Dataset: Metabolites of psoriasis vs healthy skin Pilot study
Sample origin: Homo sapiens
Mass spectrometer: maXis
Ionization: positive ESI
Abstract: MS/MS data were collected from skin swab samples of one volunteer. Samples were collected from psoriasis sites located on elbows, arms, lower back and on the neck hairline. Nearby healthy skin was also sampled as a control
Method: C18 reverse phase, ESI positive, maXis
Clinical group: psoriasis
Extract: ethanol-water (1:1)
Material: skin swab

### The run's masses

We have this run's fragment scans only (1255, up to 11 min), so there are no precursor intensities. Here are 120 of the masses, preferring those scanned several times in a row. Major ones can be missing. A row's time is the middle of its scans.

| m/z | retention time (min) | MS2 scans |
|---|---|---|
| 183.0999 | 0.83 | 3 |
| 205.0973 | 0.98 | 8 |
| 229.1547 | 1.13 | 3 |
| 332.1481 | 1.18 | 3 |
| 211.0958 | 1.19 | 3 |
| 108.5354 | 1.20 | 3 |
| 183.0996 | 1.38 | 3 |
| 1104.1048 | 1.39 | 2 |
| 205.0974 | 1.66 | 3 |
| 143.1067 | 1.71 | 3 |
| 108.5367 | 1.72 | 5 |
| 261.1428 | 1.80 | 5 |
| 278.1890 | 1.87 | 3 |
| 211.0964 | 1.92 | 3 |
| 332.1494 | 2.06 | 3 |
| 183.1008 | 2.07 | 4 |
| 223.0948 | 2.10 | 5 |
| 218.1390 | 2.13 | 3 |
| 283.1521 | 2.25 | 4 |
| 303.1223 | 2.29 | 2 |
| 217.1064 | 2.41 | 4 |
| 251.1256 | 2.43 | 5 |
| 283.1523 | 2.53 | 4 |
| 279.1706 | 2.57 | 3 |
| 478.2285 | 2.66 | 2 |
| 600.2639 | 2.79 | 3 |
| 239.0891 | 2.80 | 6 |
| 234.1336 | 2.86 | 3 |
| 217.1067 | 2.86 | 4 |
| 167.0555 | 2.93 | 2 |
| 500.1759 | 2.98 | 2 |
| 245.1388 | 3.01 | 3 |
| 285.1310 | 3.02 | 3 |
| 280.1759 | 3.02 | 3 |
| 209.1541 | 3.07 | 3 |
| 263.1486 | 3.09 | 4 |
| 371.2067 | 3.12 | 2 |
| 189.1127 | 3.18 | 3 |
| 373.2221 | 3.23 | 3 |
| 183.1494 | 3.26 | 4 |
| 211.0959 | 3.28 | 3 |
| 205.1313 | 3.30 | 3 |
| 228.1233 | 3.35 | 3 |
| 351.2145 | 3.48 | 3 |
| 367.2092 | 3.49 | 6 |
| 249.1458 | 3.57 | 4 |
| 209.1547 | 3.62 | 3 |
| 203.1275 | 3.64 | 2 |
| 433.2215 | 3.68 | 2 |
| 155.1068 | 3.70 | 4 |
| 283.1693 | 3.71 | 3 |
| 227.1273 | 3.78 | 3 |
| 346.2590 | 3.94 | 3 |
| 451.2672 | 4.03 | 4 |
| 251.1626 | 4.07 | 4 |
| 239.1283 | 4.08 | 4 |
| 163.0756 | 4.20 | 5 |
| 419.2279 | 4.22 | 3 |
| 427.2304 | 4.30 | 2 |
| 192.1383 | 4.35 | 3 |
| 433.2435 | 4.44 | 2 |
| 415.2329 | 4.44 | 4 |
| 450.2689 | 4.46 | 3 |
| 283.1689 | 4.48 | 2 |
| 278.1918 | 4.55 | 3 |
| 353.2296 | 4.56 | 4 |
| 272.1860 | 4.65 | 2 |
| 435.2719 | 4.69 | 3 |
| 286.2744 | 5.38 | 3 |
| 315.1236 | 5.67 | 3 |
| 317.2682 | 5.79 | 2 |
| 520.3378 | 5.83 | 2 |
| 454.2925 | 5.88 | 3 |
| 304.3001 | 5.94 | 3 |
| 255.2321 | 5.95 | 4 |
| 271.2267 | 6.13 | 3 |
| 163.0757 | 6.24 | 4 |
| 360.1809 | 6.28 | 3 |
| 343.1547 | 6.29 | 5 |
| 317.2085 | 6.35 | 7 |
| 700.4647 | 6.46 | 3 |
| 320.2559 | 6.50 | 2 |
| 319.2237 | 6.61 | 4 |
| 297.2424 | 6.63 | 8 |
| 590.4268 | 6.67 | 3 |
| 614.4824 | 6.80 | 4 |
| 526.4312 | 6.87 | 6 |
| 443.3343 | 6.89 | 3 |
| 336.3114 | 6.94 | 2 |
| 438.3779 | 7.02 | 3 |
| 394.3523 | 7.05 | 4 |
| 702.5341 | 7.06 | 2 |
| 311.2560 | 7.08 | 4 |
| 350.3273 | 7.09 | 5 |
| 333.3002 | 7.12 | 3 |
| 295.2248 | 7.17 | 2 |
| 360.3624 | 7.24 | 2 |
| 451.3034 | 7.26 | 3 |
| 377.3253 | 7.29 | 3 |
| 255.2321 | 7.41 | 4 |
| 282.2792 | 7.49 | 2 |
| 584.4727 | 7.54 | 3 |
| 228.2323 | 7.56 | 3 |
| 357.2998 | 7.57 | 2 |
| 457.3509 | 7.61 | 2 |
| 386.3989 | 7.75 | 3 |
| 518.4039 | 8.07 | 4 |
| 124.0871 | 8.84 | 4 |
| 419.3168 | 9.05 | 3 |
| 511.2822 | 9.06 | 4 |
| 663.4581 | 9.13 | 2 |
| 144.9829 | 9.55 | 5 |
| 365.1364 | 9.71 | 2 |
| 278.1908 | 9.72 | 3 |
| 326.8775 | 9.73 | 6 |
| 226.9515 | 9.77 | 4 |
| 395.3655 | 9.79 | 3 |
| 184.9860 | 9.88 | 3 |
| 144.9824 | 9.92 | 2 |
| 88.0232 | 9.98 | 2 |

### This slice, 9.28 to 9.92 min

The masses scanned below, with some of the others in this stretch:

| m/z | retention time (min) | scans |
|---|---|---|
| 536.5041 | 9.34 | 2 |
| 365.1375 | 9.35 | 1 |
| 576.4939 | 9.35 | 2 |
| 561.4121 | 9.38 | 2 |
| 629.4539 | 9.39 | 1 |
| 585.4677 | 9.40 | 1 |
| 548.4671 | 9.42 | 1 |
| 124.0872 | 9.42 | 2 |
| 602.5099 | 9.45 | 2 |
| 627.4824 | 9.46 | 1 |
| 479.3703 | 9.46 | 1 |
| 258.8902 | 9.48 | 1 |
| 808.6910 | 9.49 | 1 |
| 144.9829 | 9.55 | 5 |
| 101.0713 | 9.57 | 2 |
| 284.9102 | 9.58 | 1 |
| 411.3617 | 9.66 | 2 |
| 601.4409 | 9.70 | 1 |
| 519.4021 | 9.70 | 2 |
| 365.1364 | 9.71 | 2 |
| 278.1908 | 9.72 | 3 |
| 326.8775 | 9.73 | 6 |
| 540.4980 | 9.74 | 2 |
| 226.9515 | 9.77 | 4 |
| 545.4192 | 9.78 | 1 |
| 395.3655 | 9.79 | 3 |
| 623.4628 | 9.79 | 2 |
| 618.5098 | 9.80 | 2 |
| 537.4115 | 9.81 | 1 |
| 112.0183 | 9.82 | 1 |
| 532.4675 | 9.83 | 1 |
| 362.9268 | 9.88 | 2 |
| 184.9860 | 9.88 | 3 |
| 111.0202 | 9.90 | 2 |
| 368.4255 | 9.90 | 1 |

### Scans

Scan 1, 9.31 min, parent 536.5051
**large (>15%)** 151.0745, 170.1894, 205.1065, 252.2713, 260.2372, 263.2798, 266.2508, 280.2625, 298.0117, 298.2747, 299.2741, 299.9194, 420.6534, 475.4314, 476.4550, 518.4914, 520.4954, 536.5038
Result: Tentative composition C34H66NO3+.

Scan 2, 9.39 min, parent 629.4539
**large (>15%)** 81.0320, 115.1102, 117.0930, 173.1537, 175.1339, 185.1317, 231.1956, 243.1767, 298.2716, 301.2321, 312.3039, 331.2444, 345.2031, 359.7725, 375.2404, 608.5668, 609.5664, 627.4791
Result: Small ions: 173.1537 C10H21O2+.

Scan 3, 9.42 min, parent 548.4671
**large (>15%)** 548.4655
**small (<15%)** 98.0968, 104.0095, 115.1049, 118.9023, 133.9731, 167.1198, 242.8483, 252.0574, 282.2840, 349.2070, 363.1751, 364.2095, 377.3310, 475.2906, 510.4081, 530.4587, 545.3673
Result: Tentative composition C32H63NNaO4+. This ion alone may not settle the call.

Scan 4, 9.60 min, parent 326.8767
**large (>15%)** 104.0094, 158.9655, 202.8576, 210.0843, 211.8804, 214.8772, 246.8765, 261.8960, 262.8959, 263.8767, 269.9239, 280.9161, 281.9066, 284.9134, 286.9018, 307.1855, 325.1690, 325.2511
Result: Reads as inorganic or metal-containing ion.

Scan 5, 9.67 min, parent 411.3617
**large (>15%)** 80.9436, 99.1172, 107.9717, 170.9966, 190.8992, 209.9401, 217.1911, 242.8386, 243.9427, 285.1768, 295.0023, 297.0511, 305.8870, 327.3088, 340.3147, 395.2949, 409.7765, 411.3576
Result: Small ions: 99.1172 C7H15+.

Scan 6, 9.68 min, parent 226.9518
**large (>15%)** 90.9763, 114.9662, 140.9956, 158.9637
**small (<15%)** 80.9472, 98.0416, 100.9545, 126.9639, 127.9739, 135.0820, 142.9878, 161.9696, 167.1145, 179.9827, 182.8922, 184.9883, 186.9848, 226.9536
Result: Reads as salt cluster ion.

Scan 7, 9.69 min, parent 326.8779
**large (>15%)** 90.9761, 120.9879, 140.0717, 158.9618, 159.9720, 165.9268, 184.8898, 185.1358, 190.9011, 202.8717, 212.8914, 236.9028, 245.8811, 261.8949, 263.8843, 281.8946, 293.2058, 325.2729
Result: Reads as inorganic or metal-containing ion.

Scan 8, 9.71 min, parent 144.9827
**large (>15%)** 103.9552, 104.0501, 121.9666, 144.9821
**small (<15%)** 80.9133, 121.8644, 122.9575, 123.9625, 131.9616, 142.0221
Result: Reads as inorganic or metal-containing ion.

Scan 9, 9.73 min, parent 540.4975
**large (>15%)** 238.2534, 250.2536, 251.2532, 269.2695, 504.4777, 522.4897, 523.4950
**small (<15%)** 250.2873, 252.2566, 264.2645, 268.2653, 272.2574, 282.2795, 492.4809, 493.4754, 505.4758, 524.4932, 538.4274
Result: The ion is C33H66NO4+.
Peak formulas, by exact mass:
  238.2534 C16H32N+
  250.2536 C17H32N+
  272.2574 C16H34NO2+
  282.2795 C18H36NO+
  504.4777 C33H62NO2+ loss of 2 H2O
  522.4897 C33H64NO3+ loss of H2O

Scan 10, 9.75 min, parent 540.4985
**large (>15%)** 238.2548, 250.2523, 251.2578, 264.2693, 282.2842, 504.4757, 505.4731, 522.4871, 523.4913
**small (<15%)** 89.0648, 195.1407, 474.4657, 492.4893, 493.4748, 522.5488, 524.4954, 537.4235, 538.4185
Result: The ion is C33H66NO4+.
Peak formulas, by exact mass:
  250.2523 C17H32N+
  264.2693 C18H34N+
  474.4657 C32H60NO+
  504.4757 C33H62NO2+ loss of 2 H2O
  522.4871 C33H64NO3+ loss of H2O

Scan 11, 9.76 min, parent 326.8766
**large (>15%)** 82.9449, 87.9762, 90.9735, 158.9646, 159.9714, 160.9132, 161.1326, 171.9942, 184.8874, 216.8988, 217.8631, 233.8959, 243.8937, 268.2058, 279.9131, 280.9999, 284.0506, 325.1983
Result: Reads as inorganic or metal-containing ion.

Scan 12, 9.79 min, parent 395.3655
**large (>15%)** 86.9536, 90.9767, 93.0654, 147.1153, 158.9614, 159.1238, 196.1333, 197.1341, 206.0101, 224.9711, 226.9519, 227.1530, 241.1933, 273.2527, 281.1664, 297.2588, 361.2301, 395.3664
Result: Small ions: 159.1238 C6H15N4O+.

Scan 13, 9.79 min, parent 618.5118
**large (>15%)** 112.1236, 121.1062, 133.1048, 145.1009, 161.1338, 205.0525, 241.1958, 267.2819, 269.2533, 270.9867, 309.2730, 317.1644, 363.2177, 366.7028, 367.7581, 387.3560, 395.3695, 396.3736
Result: Tentative composition C38H68NO5+. A better scan would help confirm this.

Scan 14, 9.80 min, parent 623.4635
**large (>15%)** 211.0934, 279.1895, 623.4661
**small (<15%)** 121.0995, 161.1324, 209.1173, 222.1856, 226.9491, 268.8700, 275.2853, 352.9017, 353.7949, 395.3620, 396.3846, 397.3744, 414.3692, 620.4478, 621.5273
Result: Tentative composition C38H64NaO5+. This ion alone may not settle the call.

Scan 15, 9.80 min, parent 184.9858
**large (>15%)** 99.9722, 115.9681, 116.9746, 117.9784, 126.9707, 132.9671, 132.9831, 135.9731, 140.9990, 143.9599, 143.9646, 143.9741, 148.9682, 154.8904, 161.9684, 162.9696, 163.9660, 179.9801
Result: Reads as inorganic or metal-containing ion.

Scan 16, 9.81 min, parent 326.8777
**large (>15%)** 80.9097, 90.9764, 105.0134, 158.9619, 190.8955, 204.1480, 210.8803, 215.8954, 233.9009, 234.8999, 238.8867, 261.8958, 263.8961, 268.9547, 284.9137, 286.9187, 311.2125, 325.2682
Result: Reads as inorganic or metal-containing ion.

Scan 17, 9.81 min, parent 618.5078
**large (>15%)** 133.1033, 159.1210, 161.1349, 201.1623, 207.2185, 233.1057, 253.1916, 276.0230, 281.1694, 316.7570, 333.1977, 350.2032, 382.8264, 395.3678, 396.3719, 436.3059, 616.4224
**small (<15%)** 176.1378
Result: Tentative composition C38H68NO5+. A better scan would help confirm this.

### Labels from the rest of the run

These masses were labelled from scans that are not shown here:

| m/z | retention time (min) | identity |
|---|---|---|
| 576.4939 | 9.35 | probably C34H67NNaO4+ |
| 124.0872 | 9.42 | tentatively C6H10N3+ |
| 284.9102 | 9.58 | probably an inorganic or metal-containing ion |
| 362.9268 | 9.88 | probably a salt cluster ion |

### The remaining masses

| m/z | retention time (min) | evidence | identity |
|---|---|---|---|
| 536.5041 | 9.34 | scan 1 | tentatively C34H66NO3+ |
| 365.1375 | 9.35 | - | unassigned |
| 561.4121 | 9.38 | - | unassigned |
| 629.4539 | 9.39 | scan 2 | unassigned |
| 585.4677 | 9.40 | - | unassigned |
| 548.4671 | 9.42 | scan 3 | tentatively C32H63NNaO4+ |
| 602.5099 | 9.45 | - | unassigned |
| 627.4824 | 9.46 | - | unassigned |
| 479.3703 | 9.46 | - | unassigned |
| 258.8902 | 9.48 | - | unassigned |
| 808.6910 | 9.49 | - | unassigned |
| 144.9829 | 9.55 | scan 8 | probably an inorganic or metal-containing ion |
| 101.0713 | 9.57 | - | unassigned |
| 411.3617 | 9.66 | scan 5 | unassigned |
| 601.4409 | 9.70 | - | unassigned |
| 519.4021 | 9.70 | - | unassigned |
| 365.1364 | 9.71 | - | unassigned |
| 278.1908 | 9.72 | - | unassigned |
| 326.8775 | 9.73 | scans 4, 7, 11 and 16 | probably an inorganic or metal-containing ion |
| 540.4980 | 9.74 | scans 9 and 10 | C33H66NO4+ |
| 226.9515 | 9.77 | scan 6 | probably a salt cluster ion |
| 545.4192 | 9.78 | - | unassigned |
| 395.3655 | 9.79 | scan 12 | unassigned |
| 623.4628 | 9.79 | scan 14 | tentatively C38H64NaO5+ |
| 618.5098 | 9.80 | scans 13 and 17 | tentatively C38H68NO5+ |
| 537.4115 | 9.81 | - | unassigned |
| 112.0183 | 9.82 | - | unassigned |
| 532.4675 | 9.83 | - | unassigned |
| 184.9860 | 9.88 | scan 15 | probably an inorganic or metal-containing ion |
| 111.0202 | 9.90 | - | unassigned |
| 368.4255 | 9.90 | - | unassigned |